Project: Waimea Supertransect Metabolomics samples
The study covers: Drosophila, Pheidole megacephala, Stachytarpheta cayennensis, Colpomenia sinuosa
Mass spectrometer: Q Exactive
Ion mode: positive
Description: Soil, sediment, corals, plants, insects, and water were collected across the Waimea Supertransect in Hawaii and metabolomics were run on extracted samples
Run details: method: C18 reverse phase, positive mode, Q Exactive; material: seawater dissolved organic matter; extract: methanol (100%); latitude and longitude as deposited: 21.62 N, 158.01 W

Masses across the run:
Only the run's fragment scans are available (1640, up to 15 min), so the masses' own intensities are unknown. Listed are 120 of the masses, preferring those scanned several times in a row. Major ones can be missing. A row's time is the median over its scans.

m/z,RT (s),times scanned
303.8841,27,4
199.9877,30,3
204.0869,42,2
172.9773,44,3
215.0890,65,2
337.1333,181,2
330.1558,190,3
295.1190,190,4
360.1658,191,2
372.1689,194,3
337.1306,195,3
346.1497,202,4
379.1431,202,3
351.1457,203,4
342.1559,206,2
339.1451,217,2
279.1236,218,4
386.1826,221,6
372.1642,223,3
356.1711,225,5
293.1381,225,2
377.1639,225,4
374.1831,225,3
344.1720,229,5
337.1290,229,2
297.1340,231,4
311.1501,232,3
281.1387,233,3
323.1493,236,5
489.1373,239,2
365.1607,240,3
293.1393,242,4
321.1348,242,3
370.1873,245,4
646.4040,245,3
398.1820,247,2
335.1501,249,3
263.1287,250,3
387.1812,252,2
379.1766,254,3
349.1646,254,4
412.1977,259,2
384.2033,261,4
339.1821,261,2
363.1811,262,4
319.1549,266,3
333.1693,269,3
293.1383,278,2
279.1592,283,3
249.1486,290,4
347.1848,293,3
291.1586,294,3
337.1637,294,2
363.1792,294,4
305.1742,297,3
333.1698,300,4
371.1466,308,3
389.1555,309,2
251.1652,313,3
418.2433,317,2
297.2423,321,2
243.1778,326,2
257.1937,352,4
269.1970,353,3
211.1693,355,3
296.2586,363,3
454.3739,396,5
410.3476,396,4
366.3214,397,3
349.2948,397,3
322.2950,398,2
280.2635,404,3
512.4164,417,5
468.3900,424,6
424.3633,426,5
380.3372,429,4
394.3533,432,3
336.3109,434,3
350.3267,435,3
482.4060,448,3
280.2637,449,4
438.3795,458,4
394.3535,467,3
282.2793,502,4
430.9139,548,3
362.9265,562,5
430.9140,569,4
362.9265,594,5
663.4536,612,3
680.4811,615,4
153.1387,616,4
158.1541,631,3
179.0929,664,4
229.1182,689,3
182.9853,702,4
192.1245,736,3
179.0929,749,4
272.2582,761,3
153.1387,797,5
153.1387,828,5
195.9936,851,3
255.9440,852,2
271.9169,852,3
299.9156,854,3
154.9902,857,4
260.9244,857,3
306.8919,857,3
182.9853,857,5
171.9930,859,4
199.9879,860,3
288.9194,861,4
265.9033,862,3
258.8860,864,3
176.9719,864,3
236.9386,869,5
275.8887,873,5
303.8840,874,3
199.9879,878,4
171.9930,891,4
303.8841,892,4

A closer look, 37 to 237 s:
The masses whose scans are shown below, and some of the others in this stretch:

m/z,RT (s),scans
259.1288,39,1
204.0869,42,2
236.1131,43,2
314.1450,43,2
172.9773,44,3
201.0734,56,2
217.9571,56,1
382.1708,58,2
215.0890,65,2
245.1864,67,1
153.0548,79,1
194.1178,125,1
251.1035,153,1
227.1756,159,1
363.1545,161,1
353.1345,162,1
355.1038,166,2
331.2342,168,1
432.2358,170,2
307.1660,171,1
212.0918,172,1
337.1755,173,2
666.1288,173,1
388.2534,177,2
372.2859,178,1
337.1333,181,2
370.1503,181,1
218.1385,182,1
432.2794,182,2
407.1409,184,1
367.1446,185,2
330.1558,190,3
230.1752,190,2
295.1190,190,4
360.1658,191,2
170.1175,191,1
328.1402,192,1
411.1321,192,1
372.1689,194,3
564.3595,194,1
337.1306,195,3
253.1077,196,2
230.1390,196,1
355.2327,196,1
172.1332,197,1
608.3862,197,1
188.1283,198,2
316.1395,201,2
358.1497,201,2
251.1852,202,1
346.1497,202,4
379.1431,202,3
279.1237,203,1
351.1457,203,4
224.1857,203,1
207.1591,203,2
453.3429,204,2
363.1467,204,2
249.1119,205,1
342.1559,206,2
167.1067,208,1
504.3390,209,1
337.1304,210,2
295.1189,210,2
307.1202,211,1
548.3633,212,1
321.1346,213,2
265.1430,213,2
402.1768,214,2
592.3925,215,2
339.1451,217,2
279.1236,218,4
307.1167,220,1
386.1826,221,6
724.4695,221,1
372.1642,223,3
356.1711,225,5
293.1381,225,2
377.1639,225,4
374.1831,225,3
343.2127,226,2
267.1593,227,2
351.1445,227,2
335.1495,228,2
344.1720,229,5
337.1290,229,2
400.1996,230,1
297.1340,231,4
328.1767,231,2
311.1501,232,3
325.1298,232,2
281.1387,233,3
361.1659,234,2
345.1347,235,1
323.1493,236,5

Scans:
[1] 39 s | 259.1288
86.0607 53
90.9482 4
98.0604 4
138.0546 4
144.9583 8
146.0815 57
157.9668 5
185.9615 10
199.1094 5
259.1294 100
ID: Likely formula C11H18N2O5 ([M+H]+, ion C11H19N2O5+). Likely class: Carboxylic acids and derivatives.
Assigned peaks: 259.1294 precursor; 199.1094 C9H15N2O3+ (C2H4O2 lost); 146.0815 C6H12NO3+; 138.0546 C7H8NO2+; 98.0604 C5H8NO+; 86.0607 C4H8NO+

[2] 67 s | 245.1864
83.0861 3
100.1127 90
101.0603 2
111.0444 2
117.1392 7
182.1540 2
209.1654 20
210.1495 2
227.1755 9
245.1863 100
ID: Likely formula C12H24N2O3 ([M+H]+, ion C12H25N2O3+).
Assigned peaks: 245.1863 precursor; 227.1755 C12H23N2O2+ (H2O lost); 209.1654 C12H21N2O+ (2 H2O lost); 117.1392 C6H17N2+; 100.1127 C6H14N+
Structure candidates for C12H24N2O3 [M+H]+, most likely first: 6-(6-aminohexylamino)-6-oxohexanoic acid, NCCCCCCNC(=O)CCCCC(=O)O (in silico), p=0.22; something else, p=0.78

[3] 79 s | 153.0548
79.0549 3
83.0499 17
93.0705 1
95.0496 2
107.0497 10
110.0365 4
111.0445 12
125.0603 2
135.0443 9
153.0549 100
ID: Likely formula C8H8O3 ([M+H]+, ion C8H9O3+).
Assigned peaks: 153.0549 precursor; 135.0443 C8H7O2+ (H2O lost); 125.0603 C7H9O2+ (CO lost); 111.0445 C6H7O2+ (C2H2O lost); 110.0365 C6H6O2+•; 107.0497 C7H7O+ (CH2O2 lost); 95.0496 C6H7O+ (C2H2O2 lost); 83.0499 C5H7O+ (C3H2O2 lost); 79.0549 C6H7+ (C2H2O3 lost)

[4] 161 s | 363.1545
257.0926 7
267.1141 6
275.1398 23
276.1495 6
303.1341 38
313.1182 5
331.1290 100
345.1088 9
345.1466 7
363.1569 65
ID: Likely formula C18H22N2O6 ([M+H]+, ion C18H23N2O6+).
Assigned peaks: 363.1569 precursor; 345.1466 C18H21N2O5+ (H2O lost); 331.1290 C17H19N2O5+ (CH4O lost); 313.1182 C17H17N2O4+; 303.1341 C16H19N2O4+ (C2H4O2 lost); 275.1398 C15H19N2O3+ (C3H4O3 lost); 267.1141 C16H15N2O2+; 257.0926 C14H13N2O3+

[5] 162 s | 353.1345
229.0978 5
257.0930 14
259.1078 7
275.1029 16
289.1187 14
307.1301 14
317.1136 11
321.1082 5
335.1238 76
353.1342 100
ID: Likely formula C16H20N2O7 ([M+H]+, ion C16H21N2O7+).
Assigned peaks: 353.1342 precursor; 335.1238 C16H19N2O6+ (H2O lost); 321.1082 C15H17N2O6+ (CH4O lost); 317.1136 C16H17N2O5+ (2 H2O lost); 307.1301 C15H19N2O5+ (CH2O2 lost); 289.1187 C15H17N2O4+ (CH2O2 + H2O lost); 275.1029 C14H15N2O4+ (C2H6O3 lost); 259.1078 C14H15N2O3+ (C2H6O4 lost); 257.0930 C14H13N2O3+; 229.0978 C13H13N2O2+

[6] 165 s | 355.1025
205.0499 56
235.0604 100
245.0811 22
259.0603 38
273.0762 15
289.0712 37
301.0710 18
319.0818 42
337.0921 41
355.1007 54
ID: Tentative: Isobiflorin (C16H18O9, [M+H]+), Cc1cc(=O)c2c(O)cc(O)c(C3OC(CO)C(O)C(O)C3O)c2o1, or a close isomer. Compound class: Organic oxygen compounds / Organooxygen compounds.
Assigned peaks: 355.1007 precursor; 337.0921 C16H17O8+ (H2O lost); 319.0818 C16H15O7+ (2 H2O lost); 301.0710 C16H13O6+ (3 H2O lost); 289.0712 C15H13O6+; 273.0762 C15H13O5+; 259.0603 C14H11O5+; 245.0811 C14H13O4+; 235.0604 C12H11O5+; 205.0499 C11H9O4+

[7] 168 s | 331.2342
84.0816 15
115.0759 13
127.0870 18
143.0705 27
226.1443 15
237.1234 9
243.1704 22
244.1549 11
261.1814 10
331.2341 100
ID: Tentative formulas, best first: C15H31N4O4+, score 0.84. Top candidate: [M+H]+ of C15H30N4O4. Assuming C15H31N4O4+: fragment formulas: 261.1814 C12H25N2O4+, 244.1549 C12H22NO4+, 243.1704 C12H23N2O3+, 226.1443 C12H20NO3+, 143.0705 C7H11O3+, 127.0870 C6H11N2O+, 115.0759 C6H11O2+, 84.0816 C5H10N+.

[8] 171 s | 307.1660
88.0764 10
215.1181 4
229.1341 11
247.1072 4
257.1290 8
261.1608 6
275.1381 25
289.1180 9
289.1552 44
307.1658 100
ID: The ion is C16H23N2O4+.
Assigned peaks: 307.1658 precursor; 289.1552 C16H21N2O3+ (H2O lost); 261.1608 C15H21N2O2+ (CH2O2 lost); 257.1290 C15H17N2O2+; 247.1072 C13H15N2O3+ (C3H8O lost); 229.1341 C14H17N2O+ (C2H6O3 lost); 215.1181 C13H15N2O+ (C3H8O3 lost); 88.0764 C4H10NO+

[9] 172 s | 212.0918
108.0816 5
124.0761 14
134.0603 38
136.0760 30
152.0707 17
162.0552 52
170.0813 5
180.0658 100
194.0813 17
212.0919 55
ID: The ion is C10H14NO4+.
Assigned peaks: 212.0919 precursor; 194.0813 C10H12NO3+ (H2O lost); 180.0658 C9H10NO3+ (CH4O lost); 170.0813 C8H12NO3+ (C2H2O lost); 162.0552 C9H8NO2+; 152.0707 C8H10NO2+ (C2H4O2 lost); 136.0760 C8H10NO+ (C2H4O3 lost); 134.0603 C8H8NO+ (C2H6O3 lost); 124.0761 C7H10NO+ (C3H4O3 lost); 108.0816 C7H10N+

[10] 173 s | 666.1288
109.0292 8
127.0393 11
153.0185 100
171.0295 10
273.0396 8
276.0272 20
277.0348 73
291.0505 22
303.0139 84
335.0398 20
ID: Likely formula C28H24O18 ([M+NH4]+, ion C28H28NO18+). Likely class: Tannins.
Assigned peaks: 335.0398 C15H11O9+; 291.0505 C14H11O7+; 277.0348 C13H9O7+; 276.0272 C13H8O7+•; 273.0396 C14H9O6+; 171.0295 C7H7O5+; 153.0185 C7H5O4+; 127.0393 C6H7O3+; 109.0292 C6H5O2+
Structure candidates for C28H24O18 [M+NH4]+, most likely first: COC1OC2COC(=O)c3cc(O)c(O)c(O)c3-c3c(cc(O)c(O)c3O)C(=O)OC2C(OC(=O)c2cc(O)c(O)c(O)c2)C1O (in silico), p=0.04; COC1OC2COC(=O)c3cc(O)c(O)c(O)c3-c3c(cc(O)c(O)c3O)C(=O)OC(C2O)C1OC(=O)c1cc(O)c(O)c(O)c1 (in silico), p=0.03; COC1OC(COC(=O)c2cc(O)c(O)c(O)c2)C2OC(=O)c3cc(O)c(O)c(O)c3-c3c(cc(O)c(O)c3O)C(=O)OC2C1O (in silico), p=0.03; something else, p=0.90

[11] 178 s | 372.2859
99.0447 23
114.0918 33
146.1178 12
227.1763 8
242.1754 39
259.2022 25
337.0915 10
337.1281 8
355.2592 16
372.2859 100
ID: Likely formula C19H37N3O4 ([M+H]+, ion C19H38N3O4+). Likely class: Fatty Acyls.
Assigned peaks: 372.2859 precursor; 355.2592 C19H35N2O4+ (NH3 lost); 259.2022 C13H27N2O3+; 242.1754 C13H24NO3+; 227.1763 C12H23N2O2+; 146.1178 C7H16NO2+; 114.0918 C6H12NO+; 99.0447 C5H7O2+
Structure candidates for C19H37N3O4 [M+H]+, most likely first: COC(=O)CCCCCNC(=O)CCCCCNC(=O)CCCCCN (in silico), p=0.17; something else, p=0.83

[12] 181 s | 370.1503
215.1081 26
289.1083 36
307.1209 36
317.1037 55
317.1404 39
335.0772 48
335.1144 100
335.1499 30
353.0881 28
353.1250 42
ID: The ion is C17H24NO8+.
Assigned peaks: 353.1250 C17H21O8+ (NH3 lost); 335.1144 C17H19O7+ (H2O + NH3 lost); 317.1037 C17H17O6+ (2 H2O + NH3 lost); 289.1083 C16H17O5+; 215.1081 C14H15O2+

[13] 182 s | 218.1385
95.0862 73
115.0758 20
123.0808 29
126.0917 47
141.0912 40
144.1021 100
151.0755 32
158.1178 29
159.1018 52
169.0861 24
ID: The ion is C10H20NO4+.
Assigned peaks: 169.0861 C9H13O3+; 159.1018 C8H15O3+ (C2H5NO lost); 158.1178 C8H16NO2+ (C2H4O2 lost); 151.0755 C9H11O2+; 144.1021 C7H14NO2+ (C3H6O2 lost); 141.0912 C8H13O2+ (C2H7NO2 lost); 126.0917 C7H12NO+ (C3H8O3 lost); 123.0808 C8H11O+; 115.0758 C6H11O2+; 95.0862 C7H11+

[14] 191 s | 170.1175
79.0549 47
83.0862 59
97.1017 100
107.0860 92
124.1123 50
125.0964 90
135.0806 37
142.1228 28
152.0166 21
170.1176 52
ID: The ion is C9H16NO2+.
Assigned peaks: 170.1176 precursor; 142.1228 C8H16NO+ (CO lost); 135.0806 C9H11O+ (H2O + NH3 lost); 125.0964 C8H13O+ (CH3NO lost); 124.1123 C8H14N+ (CH2O2 lost); 107.0860 C8H11+ (CH5NO2 lost); 97.1017 C7H13+ (C2H3NO2 lost); 83.0862 C6H11+ (C3H5NO2 lost); 79.0549 C6H7+ (C3H9NO2 lost)

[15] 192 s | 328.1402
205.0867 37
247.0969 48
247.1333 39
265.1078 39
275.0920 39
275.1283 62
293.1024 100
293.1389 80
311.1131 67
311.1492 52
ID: Likely formula C15H18O7 ([M+NH4]+, ion C15H22NO7+).
Assigned peaks: 311.1131 C15H19O7+ (NH3 lost); 293.1024 C15H17O6+ (H2O + NH3 lost); 275.0920 C15H15O5+ (2 H2O + NH3 lost); 265.1078 C14H17O5+ (CH5NO2 lost); 247.0969 C14H15O4+; 205.0867 C12H13O3+

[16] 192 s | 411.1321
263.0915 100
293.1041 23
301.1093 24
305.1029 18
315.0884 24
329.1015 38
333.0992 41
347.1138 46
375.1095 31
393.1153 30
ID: Unassigned.

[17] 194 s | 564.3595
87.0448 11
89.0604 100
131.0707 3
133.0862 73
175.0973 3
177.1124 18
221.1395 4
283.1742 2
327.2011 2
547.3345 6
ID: Level 2: dodecaethylene glycol | C24H50O13 | [M+NH4]+ | O(CCOCCO)CCOCCOCCOCCOCCOCCOCCOCCOCCOCCO No standard was run, so an isomer is possible. (Organic oxygen compounds / Organooxygen compounds).
Assigned peaks: 547.3345 C24H51O13+ (NH3 lost); 221.1395 C10H21O5+ (*CCOCCOCCOCCOCCO); 177.1124 C8H17O4+ (*CCOCCOCCOCCO); 175.0973 C8H15O4+; 133.0862 C6H13O3+ (*CCOCCOCCO); 131.0707 C6H11O3+; 89.0604 C4H9O2+ (*CCOCCO); 87.0448 C4H7O2+

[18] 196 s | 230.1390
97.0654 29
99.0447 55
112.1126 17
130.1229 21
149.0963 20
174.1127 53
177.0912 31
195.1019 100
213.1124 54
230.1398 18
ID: The ion is C11H20NO4+. Likely class: Lactones.
Assigned peaks: 230.1398 precursor; 213.1124 C11H17O4+ (NH3 lost); 195.1019 C11H15O3+ (H2O + NH3 lost); 177.0912 C11H13O2+ (2 H2O + NH3 lost); 174.1127 C8H16NO3+ (C3H4O lost); 149.0963 C10H13O+; 99.0447 C5H7O2+; 97.0654 C6H9O+

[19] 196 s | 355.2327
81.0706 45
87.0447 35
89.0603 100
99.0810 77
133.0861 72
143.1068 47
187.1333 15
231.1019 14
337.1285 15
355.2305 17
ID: Likely formula C16H34O8 ([M+H]+, ion C16H35O8+).
Assigned peaks: 355.2305 precursor; 187.1333 C10H19O3+; 143.1068 C8H15O2+; 133.0861 C6H13O3+; 99.0810 C6H11O+; 89.0603 C4H9O2+; 87.0447 C4H7O2+; 81.0706 C6H9+

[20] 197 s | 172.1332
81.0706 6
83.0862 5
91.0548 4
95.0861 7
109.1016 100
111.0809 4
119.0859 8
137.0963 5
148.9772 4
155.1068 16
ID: Likely formula C9H14O2 ([M+NH4]+, ion C9H18NO2+).
Assigned peaks: 155.1068 C9H15O2+ (NH3 lost); 137.0963 C9H13O+ (H2O + NH3 lost); 119.0859 C9H11+ (2 H2O + NH3 lost); 109.1016 C8H13+ (CH5NO2 lost); 95.0861 C7H11+ (C2H7NO2 lost); 83.0862 C6H11+ (C3H7NO2 lost); 81.0706 C6H9+ (C3H9NO2 lost)

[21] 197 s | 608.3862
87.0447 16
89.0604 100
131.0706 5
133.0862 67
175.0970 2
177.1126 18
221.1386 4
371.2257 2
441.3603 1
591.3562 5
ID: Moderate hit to HO-PEG13-OH, C(COCCOCCOCCOCCO)OCCOCCOCCOCCOCCOCCOCCOCCO; C26H54O14 as [M+NH4]+. The formula is firmer than the structure.
Assigned peaks: 221.1386 C10H21O5+; 177.1126 C8H17O4+; 133.0862 C6H13O3+; 89.0604 C4H9O2+; 87.0447 C4H7O2+

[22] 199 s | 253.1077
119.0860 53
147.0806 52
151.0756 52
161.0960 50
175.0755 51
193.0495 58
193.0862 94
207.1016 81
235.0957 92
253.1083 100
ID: The ion is C13H17O5+.
Assigned peaks: 253.1083 precursor; 207.1016 C12H15O3+ (CH2O2 lost); 193.0862 C11H13O3+ (C2H4O2 lost); 193.0495 C10H9O4+ (C3H8O lost); 175.0755 C11H11O2+ (C2H6O3 lost); 161.0960 C11H13O+ (C2H4O4 lost); 151.0756 C9H11O2+; 147.0806 C10H11O+; 119.0860 C9H11+

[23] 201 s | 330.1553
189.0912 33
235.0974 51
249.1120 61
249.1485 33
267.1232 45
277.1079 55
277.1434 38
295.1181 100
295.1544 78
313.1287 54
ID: Likely formula C15H20O7 ([M+NH4]+, ion C15H24NO7+).
Assigned peaks: 313.1287 C15H21O7+ (NH3 lost); 295.1181 C15H19O6+ (H2O + NH3 lost); 277.1079 C15H17O5+ (2 H2O + NH3 lost); 267.1232 C14H19O5+ (CH5NO2 lost); 249.1120 C14H17O4+; 235.0974 C13H15O4+; 189.0912 C12H13O2+

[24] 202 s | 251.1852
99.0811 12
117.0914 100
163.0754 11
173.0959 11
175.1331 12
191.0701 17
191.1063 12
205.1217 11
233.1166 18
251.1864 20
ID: Likely formula C12H26O5 ([M+H]+, ion C12H27O5+). Likely class: Organooxygen compounds.
Assigned peaks: 251.1864 precursor; 175.1331 C9H19O3+ (C3H8O2 lost); 117.0914 C6H13O2+; 99.0811 C6H11O+

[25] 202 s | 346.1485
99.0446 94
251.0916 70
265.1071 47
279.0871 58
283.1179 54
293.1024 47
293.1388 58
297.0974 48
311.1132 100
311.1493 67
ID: Likely formula C15H20O8 ([M+NH4]+, ion C15H24NO8+).
Assigned peaks: 311.1132 C15H19O7+ (H2O + NH3 lost); 297.0974 C14H17O7+; 293.1024 C15H17O6+ (2 H2O + NH3 lost); 283.1179 C14H19O6+ (CH5NO2 lost); 279.0871 C14H15O6+; 265.1071 C14H17O5+; 251.0916 C13H15O5+; 99.0446 C5H7O2+

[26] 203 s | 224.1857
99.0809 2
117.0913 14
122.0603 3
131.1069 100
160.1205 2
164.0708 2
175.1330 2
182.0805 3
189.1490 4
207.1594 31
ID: Likely formula C10H22O4 ([M+NH4]+, ion C10H26NO4+). Likely class: Organooxygen compounds.
Assigned peaks: 207.1594 C10H23O4+ (NH3 lost); 189.1490 C10H21O3+ (H2O + NH3 lost); 131.1069 C7H15O2+; 117.0913 C6H13O2+
Structure candidates for C10H22O4 [M+NH4]+, most likely first: COCC(C)OCC(C)OCC(C)O, p=0.08; 3-[3-(3-methoxypropoxy)propoxy]propan-1-ol, COCCCOCCCOCCCO, p=0.07; 1-[1-(2-methoxypropoxy)propan-2-yloxy]propan-2-ol, COC(C)COCC(C)OCC(C)O, p=0.07; 1-[2-(2-methoxypropoxy)propoxy]propan-2-ol, COC(C)COC(C)COCC(C)O, p=0.03; something else, p=0.75

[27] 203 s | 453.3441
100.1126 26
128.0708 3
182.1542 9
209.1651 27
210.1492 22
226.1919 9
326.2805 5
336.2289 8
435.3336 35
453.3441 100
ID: The ion is C24H45N4O4+. Likely class: Lactams.
Assigned peaks: 453.3441 precursor; 435.3336 C24H43N4O3+ (H2O lost); 336.2289 C18H30N3O3+; 326.2805 C18H36N3O2+; 226.1919 C12H24N3O+; 210.1492 C12H20NO2+; 209.1651 C12H21N2O+; 182.1542 C11H20NO+; 128.0708 C6H10NO2+; 100.1126 C6H14N+

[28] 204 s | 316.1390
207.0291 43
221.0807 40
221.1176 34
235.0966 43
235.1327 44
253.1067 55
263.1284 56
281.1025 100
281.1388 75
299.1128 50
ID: Likely formula C14H18O7 ([M+NH4]+, ion C14H22NO7+).
Assigned peaks: 299.1128 C14H19O7+ (NH3 lost); 281.1025 C14H17O6+ (H2O + NH3 lost); 253.1067 C13H17O5+ (CH5NO2 lost); 235.0966 C13H15O4+; 221.1176 C13H17O3+ (CH5NO4 lost); 221.0807 C12H13O4+

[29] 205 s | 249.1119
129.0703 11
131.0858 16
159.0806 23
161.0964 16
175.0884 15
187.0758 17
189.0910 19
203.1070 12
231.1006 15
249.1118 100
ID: The ion is C14H17O4+.
Assigned peaks: 249.1118 precursor; 203.1070 C13H15O2+ (CH2O2 lost); 189.0910 C12H13O2+ (C2H4O2 lost); 187.0758 C12H11O2+ (C2H6O2 lost); 161.0964 C11H13O+ (C3H4O3 lost); 159.0806 C11H11O+ (C3H6O3 lost); 131.0858 C10H11+; 129.0703 C10H9+

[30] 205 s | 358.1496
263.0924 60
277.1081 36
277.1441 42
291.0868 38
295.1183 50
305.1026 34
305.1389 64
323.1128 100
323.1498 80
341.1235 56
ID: Likely formula C16H20O8 ([M+NH4]+, ion C16H24NO8+).
Assigned peaks: 341.1235 C16H21O8+ (NH3 lost); 323.1128 C16H19O7+ (H2O + NH3 lost); 305.1026 C16H17O6+ (2 H2O + NH3 lost); 295.1183 C15H19O6+ (CH5NO2 lost); 291.0868 C15H15O6+; 277.1081 C15H17O5+; 263.0924 C14H15O5+

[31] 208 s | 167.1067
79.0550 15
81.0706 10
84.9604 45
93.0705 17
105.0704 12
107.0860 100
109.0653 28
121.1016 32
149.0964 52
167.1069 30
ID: The ion is C10H15O2+.
Assigned peaks: 167.1069 precursor; 149.0964 C10H13O+ (H2O lost); 121.1016 C9H13+ (CH2O2 lost); 109.0653 C7H9O+ (C3H6O lost); 107.0860 C8H11+ (C2H4O2 lost); 105.0704 C8H9+ (C2H6O2 lost); 93.0705 C7H9+ (C3H6O2 lost); 81.0706 C6H9+ (C4H6O2 lost); 79.0550 C6H7+ (C4H8O2 lost)

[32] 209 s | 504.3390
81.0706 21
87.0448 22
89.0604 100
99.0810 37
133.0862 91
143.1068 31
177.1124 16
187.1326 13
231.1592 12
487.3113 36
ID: Likely formula C22H46O11 ([M+NH4]+, ion C22H50NO11+). Likely class: Organooxygen compounds.
Assigned peaks: 487.3113 C22H47O11+ (NH3 lost); 231.1592 C12H23O4+; 187.1326 C10H19O3+; 177.1124 C8H17O4+; 143.1068 C8H15O2+; 133.0862 C6H13O3+; 99.0810 C6H11O+; 89.0604 C4H9O2+; 87.0448 C4H7O2+; 81.0706 C6H9+

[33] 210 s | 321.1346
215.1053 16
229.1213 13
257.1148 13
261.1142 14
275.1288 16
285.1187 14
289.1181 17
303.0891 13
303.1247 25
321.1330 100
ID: The ion is C17H21O6+. May be an in-source fragment.
Assigned peaks: 321.1330 precursor; 303.1247 C17H19O5+ (H2O lost); 275.1288 C16H19O4+ (CH2O2 lost); 261.1142 C15H17O4+ (C2H4O2 lost)

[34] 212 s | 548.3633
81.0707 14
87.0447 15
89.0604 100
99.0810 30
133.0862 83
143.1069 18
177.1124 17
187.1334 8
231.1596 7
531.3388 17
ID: Likely formula C24H50O12 ([M+NH4]+, ion C24H54NO12+). Likely class: Organooxygen compounds.
Assigned peaks: 531.3388 C24H51O12+ (NH3 lost); 231.1596 C12H23O4+; 187.1334 C10H19O3+; 177.1124 C8H17O4+; 143.1069 C8H15O2+; 133.0862 C6H13O3+; 99.0810 C6H11O+; 89.0604 C4H9O2+; 87.0447 C4H7O2+; 81.0707 C6H9+

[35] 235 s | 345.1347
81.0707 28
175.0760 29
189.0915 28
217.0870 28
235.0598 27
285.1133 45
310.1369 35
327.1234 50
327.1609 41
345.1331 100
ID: Best ion formula, uncertain: C19H21O6+. Another ion of the same compound would help confirm this.
Assigned peaks: 345.1331 precursor; 327.1234 C19H19O5+ (H2O lost); 285.1133 C17H17O4+ (C2H4O2 lost); 235.0598 C12H11O5+; 217.0870 C13H13O3+; 189.0915 C12H13O2+; 175.0760 C11H11O2+; 81.0707 C6H9+

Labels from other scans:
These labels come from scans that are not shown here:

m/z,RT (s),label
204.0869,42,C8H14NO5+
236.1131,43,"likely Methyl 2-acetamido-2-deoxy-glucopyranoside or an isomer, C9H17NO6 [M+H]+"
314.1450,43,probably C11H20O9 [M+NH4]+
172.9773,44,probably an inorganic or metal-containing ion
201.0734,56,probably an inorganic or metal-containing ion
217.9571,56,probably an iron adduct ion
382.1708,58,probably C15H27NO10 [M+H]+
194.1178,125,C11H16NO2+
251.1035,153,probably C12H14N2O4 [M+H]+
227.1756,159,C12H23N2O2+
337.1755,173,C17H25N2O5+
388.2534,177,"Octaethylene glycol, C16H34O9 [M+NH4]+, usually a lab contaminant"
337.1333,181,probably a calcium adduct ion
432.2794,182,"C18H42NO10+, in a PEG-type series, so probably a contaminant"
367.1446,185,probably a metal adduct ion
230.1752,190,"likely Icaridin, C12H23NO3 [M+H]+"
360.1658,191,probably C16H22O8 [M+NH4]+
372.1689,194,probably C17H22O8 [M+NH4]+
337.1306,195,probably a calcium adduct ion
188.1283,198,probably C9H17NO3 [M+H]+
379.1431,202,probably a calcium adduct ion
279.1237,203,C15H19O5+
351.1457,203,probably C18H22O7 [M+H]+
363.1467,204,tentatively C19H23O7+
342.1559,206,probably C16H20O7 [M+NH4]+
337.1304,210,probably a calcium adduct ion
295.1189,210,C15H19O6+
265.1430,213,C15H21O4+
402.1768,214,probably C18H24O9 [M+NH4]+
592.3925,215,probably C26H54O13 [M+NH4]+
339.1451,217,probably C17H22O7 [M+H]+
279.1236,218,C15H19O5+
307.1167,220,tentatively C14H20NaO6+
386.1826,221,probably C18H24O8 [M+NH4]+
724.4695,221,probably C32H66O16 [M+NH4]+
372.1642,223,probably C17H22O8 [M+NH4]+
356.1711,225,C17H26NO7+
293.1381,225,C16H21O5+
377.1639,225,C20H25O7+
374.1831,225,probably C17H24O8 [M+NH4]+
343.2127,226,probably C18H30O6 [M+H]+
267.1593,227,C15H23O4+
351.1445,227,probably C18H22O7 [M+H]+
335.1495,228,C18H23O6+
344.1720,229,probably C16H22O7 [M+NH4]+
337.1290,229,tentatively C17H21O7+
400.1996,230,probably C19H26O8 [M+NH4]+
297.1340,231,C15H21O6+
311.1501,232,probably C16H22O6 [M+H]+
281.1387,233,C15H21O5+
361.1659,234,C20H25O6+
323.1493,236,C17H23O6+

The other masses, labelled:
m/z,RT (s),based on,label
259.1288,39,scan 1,probably C11H18N2O5 [M+H]+
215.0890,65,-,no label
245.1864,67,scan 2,probably C12H24N2O3 [M+H]+
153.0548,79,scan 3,probably C8H8O3 [M+H]+
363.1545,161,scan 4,probably C18H22N2O6 [M+H]+
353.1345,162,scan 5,probably C16H20N2O7 [M+H]+
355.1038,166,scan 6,"tentatively Isobiflorin or an isomer, C16H18O9 [M+H]+"
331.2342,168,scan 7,no label
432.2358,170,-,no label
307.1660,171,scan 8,C16H23N2O4+
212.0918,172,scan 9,C10H14NO4+
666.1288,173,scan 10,probably C28H24O18 [M+NH4]+
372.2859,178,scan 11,probably C19H37N3O4 [M+H]+
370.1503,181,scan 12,C17H24NO8+
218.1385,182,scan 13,C10H20NO4+
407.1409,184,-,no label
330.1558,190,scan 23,probably C15H20O7 [M+NH4]+
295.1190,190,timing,probably [M+H-H2O]+ of the molecule that gives 330.1558 (C15H20O7)
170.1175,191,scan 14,C9H16NO2+
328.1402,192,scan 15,probably C15H18O7 [M+NH4]+
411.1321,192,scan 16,no label
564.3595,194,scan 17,"putatively dodecaethylene glycol, C24H50O13 [M+NH4]+, usually a lab contaminant"
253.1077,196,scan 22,C13H17O5+
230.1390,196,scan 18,C11H20NO4+
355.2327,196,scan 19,probably C16H34O8 [M+H]+
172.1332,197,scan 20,probably C9H14O2 [M+NH4]+
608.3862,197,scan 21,"tentatively HO-PEG13-OH or an isomer, C26H54O14 [M+NH4]+, usually a lab contaminant"
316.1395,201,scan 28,probably C14H18O7 [M+NH4]+
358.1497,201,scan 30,probably C16H20O8 [M+NH4]+
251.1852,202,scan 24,probably C12H26O5 [M+H]+
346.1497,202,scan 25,probably C15H20O8 [M+NH4]+
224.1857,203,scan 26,probably C10H22O4 [M+NH4]+
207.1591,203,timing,probably [M+H]+ of the molecule that gives 224.1857 (C10H22O4)
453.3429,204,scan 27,C24H45N4O4+
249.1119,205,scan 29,C14H17O4+
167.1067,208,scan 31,C10H15O2+
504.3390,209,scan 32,probably C22H46O11 [M+NH4]+
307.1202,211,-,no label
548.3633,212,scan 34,probably C24H50O12 [M+NH4]+
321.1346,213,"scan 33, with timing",probably [M+H-H2O]+ of the molecule that gives 339.1451 (C17H22O7)
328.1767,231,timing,probably [M+NH4]+ of the molecule that gives 311.1501 (C16H22O6)
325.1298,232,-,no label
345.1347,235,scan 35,tentatively C19H21O6+

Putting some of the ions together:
- At 190 s, 2 masses probably come from one molecule, C15H20O7: 330.1558 [M+NH4]+ and 295.1190 [M+H-H2O]+.
- At 203 s, 2 masses probably come from one molecule, C10H22O4: 224.1857 [M+NH4]+ and 207.1591 [M+H]+.
- At 217 s, 2 masses probably come from one molecule, C17H22O7: 339.1451 [M+H]+ and 321.1346 [M+H-H2O]+.
- At 232 s, 2 masses probably come from one molecule, C16H22O6: 311.1501 [M+H]+ and 328.1767 [M+NH4]+.